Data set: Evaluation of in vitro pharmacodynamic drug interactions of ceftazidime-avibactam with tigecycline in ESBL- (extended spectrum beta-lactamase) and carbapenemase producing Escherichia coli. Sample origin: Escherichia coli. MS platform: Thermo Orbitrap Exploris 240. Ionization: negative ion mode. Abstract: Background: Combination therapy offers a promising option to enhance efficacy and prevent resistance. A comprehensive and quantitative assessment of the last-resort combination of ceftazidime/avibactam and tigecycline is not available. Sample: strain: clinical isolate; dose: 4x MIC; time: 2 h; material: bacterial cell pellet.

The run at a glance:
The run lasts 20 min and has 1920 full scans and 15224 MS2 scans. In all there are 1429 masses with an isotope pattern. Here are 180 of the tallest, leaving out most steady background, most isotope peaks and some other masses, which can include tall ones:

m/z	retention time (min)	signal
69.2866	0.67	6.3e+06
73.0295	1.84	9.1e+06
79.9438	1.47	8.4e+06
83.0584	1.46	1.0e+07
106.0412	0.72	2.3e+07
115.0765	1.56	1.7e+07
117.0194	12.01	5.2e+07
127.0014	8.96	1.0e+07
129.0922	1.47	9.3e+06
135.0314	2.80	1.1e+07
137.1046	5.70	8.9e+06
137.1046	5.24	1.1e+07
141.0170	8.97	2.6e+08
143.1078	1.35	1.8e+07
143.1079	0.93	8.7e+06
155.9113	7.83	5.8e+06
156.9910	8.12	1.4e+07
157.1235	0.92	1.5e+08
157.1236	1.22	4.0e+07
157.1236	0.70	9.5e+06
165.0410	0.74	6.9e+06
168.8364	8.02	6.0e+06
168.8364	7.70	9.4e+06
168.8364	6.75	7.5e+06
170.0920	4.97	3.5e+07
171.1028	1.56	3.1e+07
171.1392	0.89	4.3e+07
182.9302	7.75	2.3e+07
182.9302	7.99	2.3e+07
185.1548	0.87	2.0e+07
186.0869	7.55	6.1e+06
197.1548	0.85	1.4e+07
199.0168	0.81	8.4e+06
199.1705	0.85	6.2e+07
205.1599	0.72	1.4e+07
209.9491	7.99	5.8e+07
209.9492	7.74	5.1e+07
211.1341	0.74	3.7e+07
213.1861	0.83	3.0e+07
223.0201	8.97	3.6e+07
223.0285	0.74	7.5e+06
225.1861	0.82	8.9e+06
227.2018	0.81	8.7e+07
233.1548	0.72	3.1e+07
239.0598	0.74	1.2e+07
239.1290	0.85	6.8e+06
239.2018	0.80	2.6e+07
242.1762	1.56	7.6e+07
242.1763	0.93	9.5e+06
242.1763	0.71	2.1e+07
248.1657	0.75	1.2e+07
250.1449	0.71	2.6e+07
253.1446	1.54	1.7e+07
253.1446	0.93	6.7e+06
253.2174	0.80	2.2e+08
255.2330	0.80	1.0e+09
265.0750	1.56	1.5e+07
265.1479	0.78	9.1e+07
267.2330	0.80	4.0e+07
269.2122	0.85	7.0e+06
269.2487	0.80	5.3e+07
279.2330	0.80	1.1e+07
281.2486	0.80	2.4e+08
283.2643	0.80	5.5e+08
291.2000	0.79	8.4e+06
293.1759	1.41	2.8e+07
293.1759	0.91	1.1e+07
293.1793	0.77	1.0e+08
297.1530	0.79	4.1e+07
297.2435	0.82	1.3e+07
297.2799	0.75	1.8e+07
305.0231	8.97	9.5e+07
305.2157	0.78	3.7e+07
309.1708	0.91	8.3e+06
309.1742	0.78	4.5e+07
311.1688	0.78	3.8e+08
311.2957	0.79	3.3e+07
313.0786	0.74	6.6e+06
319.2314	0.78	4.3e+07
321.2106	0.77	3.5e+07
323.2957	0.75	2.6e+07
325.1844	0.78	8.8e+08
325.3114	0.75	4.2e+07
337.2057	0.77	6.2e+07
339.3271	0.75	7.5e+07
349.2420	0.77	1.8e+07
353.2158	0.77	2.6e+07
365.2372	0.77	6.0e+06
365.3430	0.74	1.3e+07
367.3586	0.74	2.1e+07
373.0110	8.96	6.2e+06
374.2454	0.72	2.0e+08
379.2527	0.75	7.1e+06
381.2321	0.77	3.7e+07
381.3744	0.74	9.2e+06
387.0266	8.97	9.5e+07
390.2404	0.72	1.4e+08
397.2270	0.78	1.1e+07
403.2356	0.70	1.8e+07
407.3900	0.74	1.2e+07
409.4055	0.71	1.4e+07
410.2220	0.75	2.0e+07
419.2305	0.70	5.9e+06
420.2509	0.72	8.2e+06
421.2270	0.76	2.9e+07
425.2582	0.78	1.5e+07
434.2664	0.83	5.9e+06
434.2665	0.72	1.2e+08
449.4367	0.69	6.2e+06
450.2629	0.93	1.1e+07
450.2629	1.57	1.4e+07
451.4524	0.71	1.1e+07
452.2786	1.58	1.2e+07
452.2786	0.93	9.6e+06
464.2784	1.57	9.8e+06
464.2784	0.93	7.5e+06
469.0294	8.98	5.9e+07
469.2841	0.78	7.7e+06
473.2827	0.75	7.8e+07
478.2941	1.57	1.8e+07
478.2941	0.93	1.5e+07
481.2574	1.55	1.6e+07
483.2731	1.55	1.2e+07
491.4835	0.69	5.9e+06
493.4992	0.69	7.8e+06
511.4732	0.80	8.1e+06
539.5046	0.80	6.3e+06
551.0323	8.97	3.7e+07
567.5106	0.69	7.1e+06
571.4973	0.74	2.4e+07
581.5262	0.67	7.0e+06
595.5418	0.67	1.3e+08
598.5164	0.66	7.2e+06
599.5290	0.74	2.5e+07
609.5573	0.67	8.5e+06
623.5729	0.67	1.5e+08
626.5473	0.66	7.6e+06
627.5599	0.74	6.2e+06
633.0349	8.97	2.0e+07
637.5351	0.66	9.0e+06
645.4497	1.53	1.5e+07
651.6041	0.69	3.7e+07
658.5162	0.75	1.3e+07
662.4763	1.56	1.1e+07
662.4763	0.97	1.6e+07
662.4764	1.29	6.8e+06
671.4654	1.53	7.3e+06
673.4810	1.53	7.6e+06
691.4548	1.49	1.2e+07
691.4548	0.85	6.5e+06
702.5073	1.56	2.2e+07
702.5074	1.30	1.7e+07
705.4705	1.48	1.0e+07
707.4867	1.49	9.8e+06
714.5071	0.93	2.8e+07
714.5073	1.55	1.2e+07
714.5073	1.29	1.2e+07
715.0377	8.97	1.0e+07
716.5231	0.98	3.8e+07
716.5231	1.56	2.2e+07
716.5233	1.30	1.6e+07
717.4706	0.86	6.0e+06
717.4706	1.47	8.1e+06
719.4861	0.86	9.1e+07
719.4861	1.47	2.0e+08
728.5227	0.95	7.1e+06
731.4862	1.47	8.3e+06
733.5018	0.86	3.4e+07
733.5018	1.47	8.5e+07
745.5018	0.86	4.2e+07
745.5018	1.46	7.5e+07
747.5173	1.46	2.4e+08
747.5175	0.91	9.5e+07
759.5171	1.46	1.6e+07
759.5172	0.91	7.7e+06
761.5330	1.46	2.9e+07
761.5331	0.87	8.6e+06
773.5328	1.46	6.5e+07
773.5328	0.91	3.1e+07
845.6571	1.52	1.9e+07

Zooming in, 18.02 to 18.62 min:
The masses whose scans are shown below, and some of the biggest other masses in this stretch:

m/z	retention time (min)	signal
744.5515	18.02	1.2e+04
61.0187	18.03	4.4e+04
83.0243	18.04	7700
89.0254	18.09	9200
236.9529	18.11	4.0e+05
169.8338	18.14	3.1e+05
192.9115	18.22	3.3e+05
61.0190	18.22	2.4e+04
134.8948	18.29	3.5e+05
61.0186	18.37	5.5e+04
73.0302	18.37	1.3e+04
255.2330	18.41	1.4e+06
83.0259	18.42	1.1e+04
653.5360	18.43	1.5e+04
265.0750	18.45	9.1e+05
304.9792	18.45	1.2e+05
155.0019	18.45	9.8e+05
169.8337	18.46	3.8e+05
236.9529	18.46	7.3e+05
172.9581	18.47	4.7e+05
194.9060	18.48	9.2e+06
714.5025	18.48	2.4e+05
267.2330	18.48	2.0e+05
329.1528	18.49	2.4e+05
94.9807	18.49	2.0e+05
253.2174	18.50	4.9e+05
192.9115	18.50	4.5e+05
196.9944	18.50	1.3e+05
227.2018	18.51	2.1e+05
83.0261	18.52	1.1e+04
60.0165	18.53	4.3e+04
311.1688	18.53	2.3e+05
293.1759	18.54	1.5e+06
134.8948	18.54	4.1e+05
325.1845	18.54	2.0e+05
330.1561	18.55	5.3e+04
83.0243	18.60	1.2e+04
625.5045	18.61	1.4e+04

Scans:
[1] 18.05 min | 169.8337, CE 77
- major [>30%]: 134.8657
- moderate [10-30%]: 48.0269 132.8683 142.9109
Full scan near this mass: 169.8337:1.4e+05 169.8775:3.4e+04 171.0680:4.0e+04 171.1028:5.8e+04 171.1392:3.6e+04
Reads as inorganic or metal-containing ion.

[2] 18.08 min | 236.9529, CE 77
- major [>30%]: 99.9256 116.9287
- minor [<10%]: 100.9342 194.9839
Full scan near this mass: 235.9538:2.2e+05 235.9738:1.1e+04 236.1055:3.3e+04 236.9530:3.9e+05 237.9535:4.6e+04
Reads as inorganic or metal-containing ion. A better scan would help confirm this.

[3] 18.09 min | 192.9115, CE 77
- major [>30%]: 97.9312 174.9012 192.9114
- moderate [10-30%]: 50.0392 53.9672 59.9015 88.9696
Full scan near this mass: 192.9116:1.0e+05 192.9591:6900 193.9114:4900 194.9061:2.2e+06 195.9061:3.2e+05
Reads as inorganic or metal-containing ion.

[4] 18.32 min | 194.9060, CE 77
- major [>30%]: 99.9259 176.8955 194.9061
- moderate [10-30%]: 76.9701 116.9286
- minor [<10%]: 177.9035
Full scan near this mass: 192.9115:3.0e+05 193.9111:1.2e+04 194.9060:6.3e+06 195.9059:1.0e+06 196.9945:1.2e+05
Reads as inorganic or metal-containing ion.

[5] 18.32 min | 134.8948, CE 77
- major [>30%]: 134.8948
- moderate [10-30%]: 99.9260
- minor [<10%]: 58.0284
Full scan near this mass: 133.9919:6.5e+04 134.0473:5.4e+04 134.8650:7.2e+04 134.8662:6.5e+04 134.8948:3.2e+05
Reads as inorganic or metal-containing ion. A better scan would help confirm this.

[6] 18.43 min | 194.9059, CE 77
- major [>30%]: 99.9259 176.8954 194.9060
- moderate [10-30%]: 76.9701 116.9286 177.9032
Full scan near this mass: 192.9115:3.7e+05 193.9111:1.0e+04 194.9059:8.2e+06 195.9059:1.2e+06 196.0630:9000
Reads as inorganic or metal-containing ion.

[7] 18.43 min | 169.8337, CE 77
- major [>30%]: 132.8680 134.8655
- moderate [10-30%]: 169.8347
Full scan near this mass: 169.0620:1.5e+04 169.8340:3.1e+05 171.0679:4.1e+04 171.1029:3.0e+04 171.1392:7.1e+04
Reads as inorganic or metal-containing ion. A better scan would help confirm this.

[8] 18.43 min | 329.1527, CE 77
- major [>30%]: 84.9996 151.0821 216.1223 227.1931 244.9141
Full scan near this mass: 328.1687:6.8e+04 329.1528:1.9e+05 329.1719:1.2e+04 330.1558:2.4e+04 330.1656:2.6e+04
Composition C17H26ClO4-; not identified further. This ion alone may not settle the call. Some main peaks are unassigned, so the spectrum may be mixed.

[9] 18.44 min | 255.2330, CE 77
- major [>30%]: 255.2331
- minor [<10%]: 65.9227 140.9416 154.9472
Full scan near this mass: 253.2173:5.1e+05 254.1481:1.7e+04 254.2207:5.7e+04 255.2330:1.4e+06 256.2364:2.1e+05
Composition C16H31O2-; not identified further.

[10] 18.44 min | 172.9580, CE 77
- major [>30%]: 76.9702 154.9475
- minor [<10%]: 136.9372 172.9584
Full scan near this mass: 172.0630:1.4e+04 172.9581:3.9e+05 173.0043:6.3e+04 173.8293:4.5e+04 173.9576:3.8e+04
Tentative composition C2H5O5S2-. A better scan would help confirm this.
Peak formulas, by exact mass: 76.9702 = CHO2S-; 136.9372 = C2HO3S2-; 154.9475 = C2H3O4S2-; 172.9584 = C2H5O5S2- precursor

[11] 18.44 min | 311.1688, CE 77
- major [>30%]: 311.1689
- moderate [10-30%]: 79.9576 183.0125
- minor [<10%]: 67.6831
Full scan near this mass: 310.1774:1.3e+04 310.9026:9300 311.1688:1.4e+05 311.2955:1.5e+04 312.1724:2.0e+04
Likely C11-LAS, CCCCCCC(CCCC)c1ccc(S(=O)(=O)O)cc1 or a close isomer (C17H28O3S, [M-H]-). A better scan would help confirm this.
Peak formulas, by exact mass: 183.0125 = C8H7O3S-; 311.1689 = C17H27O3S- precursor
Structure candidates for C17H28O3S [M-H]-, most likely first: C11-LAS, CCCCCCC(CCCC)c1ccc(S(=O)(=O)O)cc1 14%; 4-undecylbenzenesulfonic acid, CCCCCCCCCCCc1ccc(S(=O)(=O)O)cc1 6%; 4-undecan-2-ylbenzenesulfonic acid, CCCCCCCCCC(C)c1ccc(S(=O)(=O)O)cc1 5%; 4-undecan-3-ylbenzenesulfonic acid, CCCCCCCCC(CC)c1ccc(S(=O)(=O)O)cc1 4%; 2-undecan-4-ylbenzenesulfonic acid, CCCCCCCC(CCC)c1ccccc1S(=O)(=O)O 4%; not listed 67%

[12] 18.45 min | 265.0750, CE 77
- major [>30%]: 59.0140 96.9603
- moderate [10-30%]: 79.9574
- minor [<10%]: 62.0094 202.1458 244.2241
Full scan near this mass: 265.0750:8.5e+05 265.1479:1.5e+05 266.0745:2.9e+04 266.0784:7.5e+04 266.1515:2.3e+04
Tentative composition C10H17O6S-.
Peak formulas, by exact mass: 59.0140 = C2H3O2-; 96.9603 = HO4S-

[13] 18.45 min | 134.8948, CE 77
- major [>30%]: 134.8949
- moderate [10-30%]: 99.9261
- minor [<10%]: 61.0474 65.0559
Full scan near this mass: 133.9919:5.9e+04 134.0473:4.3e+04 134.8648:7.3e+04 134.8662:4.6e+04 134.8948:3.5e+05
Reads as inorganic or metal-containing ion. A better scan would help confirm this.

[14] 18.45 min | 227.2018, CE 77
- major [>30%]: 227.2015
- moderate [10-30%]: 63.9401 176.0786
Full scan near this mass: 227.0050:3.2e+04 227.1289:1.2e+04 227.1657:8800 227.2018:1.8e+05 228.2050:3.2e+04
Composition C14H27O2-; not identified further. A better scan would help confirm this.

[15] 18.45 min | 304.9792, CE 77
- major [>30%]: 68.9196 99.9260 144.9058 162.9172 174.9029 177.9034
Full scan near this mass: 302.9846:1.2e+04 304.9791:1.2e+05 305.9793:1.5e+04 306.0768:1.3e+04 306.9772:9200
Reads as inorganic or metal-containing ion.

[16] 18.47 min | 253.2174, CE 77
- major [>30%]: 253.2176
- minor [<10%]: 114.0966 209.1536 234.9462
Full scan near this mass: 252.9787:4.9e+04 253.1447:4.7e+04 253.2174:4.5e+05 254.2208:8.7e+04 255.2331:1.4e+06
Composition C16H29O2-; not identified further. A better scan would help confirm this.

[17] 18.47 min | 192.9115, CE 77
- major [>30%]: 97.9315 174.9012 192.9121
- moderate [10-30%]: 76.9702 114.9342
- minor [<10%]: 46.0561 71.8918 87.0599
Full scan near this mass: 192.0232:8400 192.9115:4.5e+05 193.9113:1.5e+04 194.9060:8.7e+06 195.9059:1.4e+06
Reads as inorganic or metal-containing ion. A better scan would help confirm this.

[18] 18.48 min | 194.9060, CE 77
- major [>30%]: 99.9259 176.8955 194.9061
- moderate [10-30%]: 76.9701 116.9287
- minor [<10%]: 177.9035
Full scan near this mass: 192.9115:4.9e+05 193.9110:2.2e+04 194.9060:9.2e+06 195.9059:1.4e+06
Reads as inorganic or metal-containing ion.

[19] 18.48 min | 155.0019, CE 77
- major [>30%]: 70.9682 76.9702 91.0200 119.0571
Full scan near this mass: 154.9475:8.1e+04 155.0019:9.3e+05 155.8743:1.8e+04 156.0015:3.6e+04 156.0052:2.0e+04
Tentative composition C3H7O5S-.

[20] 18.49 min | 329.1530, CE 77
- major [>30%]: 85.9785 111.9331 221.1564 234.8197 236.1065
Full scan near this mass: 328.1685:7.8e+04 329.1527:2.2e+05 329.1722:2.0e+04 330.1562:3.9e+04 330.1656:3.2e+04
Composition C17H26ClO4-; not identified further. This ion alone may not settle the call.

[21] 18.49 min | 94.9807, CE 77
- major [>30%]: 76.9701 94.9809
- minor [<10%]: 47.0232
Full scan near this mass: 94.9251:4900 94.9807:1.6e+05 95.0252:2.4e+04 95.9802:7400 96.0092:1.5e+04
Composition CH3O3S-; not identified further. A better scan would help confirm this.
Peak formulas, by exact mass: 76.9701 = CHO2S-; 94.9809 = CH3O3S- precursor
Structure candidates for CH4O3S [M-H]-, most likely first: Methanesulfonic acid, CS(=O)(=O)O 23%; C=S(=O)(O)O 4%; not listed 73%

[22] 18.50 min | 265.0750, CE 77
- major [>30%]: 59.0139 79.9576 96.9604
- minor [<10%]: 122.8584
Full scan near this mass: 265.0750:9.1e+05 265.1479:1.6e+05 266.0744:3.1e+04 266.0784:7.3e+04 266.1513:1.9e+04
Tentative composition C10H17O6S-.
Peak formulas, by exact mass: 59.0139 = C2H3O2-; 96.9604 = HO4S-

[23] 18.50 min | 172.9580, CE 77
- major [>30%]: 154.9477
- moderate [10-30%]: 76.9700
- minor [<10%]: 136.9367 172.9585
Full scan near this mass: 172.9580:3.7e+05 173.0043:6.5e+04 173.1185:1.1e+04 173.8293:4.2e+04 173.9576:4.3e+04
Tentative composition C2H5O5S2-. A better scan would help confirm this.
Peak formulas, by exact mass: 76.9700 = CHO2S-; 136.9367 = C2HO3S2-; 154.9477 = C2H3O4S2-; 172.9585 = C2H5O5S2- precursor

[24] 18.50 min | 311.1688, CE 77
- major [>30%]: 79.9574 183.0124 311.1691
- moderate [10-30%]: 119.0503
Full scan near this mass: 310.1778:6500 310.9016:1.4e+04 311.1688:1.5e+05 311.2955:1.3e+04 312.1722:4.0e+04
Likely C11-LAS, CCCCCCC(CCCC)c1ccc(S(=O)(=O)O)cc1 or a close isomer (C17H28O3S, [M-H]-). Likely class: Benzene and substituted derivatives.
Peak formulas, by exact mass: 119.0503 = C8H7O-; 183.0124 = C8H7O3S-; 311.1691 = C17H27O3S- precursor
Structure candidates for C17H28O3S [M-H]-, most likely first: C11-LAS, CCCCCCC(CCCC)c1ccc(S(=O)(=O)O)cc1 15%; 4-undecylbenzenesulfonic acid, CCCCCCCCCCCc1ccc(S(=O)(=O)O)cc1 7%; 4-undecan-2-ylbenzenesulfonic acid, CCCCCCCCCC(C)c1ccc(S(=O)(=O)O)cc1 5%; 4-undecan-3-ylbenzenesulfonic acid, CCCCCCCCC(CC)c1ccc(S(=O)(=O)O)cc1 4%; 2-undecan-4-ylbenzenesulfonic acid, CCCCCCCC(CCC)c1ccccc1S(=O)(=O)O 4%; not listed 65%

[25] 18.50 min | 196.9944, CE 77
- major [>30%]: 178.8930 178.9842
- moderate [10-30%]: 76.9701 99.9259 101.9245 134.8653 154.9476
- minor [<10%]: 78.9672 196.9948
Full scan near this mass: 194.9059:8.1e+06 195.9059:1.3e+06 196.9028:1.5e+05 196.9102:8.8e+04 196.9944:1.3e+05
Reads as inorganic or metal-containing ion. The spectrum may be mixed.

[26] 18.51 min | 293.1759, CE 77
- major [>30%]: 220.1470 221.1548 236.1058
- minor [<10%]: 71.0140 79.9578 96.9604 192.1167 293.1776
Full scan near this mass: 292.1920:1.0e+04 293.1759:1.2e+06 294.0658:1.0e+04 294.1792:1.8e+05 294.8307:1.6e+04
Likely CC(C)(C)C1=CC(O)(CCC(=O)O)C=C(C(C)(C)C)C1=O or a close isomer (C17H26O4, [M-H]-). Likely class: Prenol lipids.
Peak formulas, by exact mass: 71.0140 = C3H3O2-; 220.1470 = C14H20O2-•; 221.1548 = C14H21O2-; 236.1058 = C13H16O4-•; 293.1776 = C17H25O4- precursor
Structure candidates for C17H26O4 [M-H]-, most likely first: CC(C)(C)C1=CC(O)(CCC(=O)O)C=C(C(C)(C)C)C1=O 44%; not listed 56%

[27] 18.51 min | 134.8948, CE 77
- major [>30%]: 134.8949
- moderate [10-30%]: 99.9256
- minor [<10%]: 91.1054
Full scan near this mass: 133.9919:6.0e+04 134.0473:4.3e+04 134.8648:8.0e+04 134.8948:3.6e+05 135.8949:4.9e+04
Reads as inorganic or metal-containing ion. A better scan would help confirm this.

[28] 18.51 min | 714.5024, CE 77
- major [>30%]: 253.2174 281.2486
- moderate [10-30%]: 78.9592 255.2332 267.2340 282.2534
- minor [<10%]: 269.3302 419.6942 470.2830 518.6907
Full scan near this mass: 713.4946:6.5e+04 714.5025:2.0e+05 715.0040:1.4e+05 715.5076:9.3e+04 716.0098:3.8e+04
Tentative formulas, best first: C46H69NO3P-, score 0.16.

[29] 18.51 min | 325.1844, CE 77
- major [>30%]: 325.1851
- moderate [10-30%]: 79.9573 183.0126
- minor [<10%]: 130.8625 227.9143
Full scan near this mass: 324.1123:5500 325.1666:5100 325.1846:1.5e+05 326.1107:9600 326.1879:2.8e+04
C18H29O3S-; most likely C18H30O3S as [M-H]-. No structure assigned. Likely class: Benzene and substituted derivatives.
Peak formulas, by exact mass: 183.0126 = C8H7O3S-; 325.1851 = C18H29O3S- precursor

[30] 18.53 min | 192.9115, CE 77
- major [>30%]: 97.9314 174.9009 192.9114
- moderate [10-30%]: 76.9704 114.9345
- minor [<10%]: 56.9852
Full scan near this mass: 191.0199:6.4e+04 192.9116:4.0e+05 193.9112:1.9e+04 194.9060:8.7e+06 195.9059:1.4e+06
Reads as inorganic or metal-containing ion. A better scan would help confirm this.

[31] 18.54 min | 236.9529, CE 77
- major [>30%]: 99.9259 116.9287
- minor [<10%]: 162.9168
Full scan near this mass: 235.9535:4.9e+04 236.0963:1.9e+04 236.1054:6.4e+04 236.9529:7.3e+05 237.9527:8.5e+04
Reads as metal adduct ion.

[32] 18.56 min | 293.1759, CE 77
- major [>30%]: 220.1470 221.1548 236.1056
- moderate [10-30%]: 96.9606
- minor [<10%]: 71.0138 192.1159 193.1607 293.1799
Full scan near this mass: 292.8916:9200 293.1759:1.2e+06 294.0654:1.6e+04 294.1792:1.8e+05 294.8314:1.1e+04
Likely CC(C)(C)C1=CC(O)(CCC(=O)O)C=C(C(C)(C)C)C1=O or a close isomer (C17H26O4, [M-H]-). Likely class: Prenol lipids.
Peak formulas, by exact mass: 71.0138 = C3H3O2-; 193.1607 = C13H21O-; 220.1470 = C14H20O2-•; 221.1548 = C14H21O2-; 236.1056 = C13H16O4-•
Structure candidates for C17H26O4 [M-H]-, most likely first: CC(C)(C)C1=CC(O)(CCC(=O)O)C=C(C(C)(C)C)C1=O 44%; not listed 56%

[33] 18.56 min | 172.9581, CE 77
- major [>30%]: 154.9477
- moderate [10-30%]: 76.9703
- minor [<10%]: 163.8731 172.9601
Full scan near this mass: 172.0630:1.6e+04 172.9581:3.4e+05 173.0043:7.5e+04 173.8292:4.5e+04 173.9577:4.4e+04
Tentative composition C2H5O5S2-. A better scan would help confirm this.
Peak formulas, by exact mass: 76.9703 = CHO2S-; 154.9477 = C2H3O4S2-; 172.9601 = C2H5O5S2- precursor

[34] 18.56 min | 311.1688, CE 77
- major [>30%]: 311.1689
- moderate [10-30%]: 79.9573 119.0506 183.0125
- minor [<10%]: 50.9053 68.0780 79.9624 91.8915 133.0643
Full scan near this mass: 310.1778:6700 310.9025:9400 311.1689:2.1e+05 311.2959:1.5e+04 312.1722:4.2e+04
C17H27O3S-; most likely C17H28O3S as [M-H]-. No structure assigned.
Peak formulas, by exact mass: 119.0506 = C8H7O-; 183.0125 = C8H7O3S-; 311.1689 = C17H27O3S- precursor
Structure candidates for C17H28O3S [M-H]-, most likely first: 4-undecan-3-ylbenzenesulfonic acid, CCCCCCCCC(CC)c1ccc(S(=O)(=O)O)cc1 10%; C11-LAS, CCCCCCC(CCCC)c1ccc(S(=O)(=O)O)cc1 7%; 4-undecan-6-ylbenzenesulfonic acid, CCCCCC(CCCCC)c1ccc(S(=O)(=O)O)cc1 5%; 4-undecan-2-ylbenzenesulfonic acid, CCCCCCCCCC(C)c1ccc(S(=O)(=O)O)cc1 4%; not listed 74%

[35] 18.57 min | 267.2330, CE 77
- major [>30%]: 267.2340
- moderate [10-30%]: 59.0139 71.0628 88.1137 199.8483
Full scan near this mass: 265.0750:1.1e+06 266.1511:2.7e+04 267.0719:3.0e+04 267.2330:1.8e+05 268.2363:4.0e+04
Tentative composition C17H31O2-.

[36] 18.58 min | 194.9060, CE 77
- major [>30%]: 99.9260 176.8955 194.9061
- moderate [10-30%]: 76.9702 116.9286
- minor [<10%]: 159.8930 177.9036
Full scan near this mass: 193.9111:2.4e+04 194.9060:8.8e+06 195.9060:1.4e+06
Reads as inorganic or metal-containing ion.

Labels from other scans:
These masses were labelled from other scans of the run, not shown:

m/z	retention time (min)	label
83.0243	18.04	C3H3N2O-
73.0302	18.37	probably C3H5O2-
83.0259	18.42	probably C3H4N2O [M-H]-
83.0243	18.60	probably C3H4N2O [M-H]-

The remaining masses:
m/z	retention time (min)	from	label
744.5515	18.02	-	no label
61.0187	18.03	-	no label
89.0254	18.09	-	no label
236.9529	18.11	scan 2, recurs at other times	probably an inorganic or metal-containing ion (perhaps background, or a peak's tail)
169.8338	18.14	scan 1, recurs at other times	probably an inorganic or metal-containing ion (perhaps background, or a peak's tail)
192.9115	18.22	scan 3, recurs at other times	probably an inorganic or metal-containing ion (perhaps background, or a peak's tail)
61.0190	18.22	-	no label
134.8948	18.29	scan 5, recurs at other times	probably an inorganic or metal-containing ion (perhaps background, or a peak's tail)
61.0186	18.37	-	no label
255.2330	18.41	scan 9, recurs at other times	probably C16H31O2- (perhaps background, or a peak's tail)
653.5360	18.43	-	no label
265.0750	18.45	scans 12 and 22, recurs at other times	tentatively C10H17O6S- (perhaps background, or a peak's tail)
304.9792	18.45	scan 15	probably an inorganic or metal-containing ion
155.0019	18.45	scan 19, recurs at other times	tentatively C3H7O5S- (perhaps background, or a peak's tail)
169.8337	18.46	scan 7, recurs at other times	probably an inorganic or metal-containing ion (perhaps background, or a peak's tail)
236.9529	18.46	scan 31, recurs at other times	probably a metal adduct ion (perhaps background, or a peak's tail)
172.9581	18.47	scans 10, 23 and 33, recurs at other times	tentatively C2H5O5S2- (perhaps background, or a peak's tail)
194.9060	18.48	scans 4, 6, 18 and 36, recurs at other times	probably an inorganic or metal-containing ion (perhaps background, or a peak's tail)
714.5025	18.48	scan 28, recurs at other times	no label (perhaps background, or a peak's tail)
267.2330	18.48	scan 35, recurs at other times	tentatively C17H31O2- (perhaps background, or a peak's tail)
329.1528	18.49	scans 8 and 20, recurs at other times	probably C17H26ClO4- (the spectrum may be mixed) (perhaps background, or a peak's tail)
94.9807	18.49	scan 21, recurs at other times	probably CH3O3S- (perhaps background, or a peak's tail)
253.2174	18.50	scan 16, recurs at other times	probably C16H29O2- (perhaps background, or a peak's tail)
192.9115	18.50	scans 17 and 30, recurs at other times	probably an inorganic or metal-containing ion (perhaps background, or a peak's tail)
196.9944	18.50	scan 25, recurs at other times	probably an inorganic or metal-containing ion (perhaps background, or a peak's tail)
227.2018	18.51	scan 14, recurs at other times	probably C14H27O2- (perhaps background, or a peak's tail)
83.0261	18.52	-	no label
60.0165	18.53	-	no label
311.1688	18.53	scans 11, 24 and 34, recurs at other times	likely C11-LAS or an isomer, C17H28O3S [M-H]-, usually a lab contaminant (perhaps background, or a peak's tail)
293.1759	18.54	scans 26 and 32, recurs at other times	likely CC(C)(C)C1=CC(O)(CCC(=O)O)C=C(C(C)(C)C)C1=O or an isomer, C17H26O4 [M-H]-, usually a lab contaminant (perhaps background, or a peak's tail)
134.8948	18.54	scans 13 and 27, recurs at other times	probably an inorganic or metal-containing ion (perhaps background, or a peak's tail)
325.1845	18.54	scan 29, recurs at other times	probably C18H30O3S [M-H]- (perhaps background, or a peak's tail)
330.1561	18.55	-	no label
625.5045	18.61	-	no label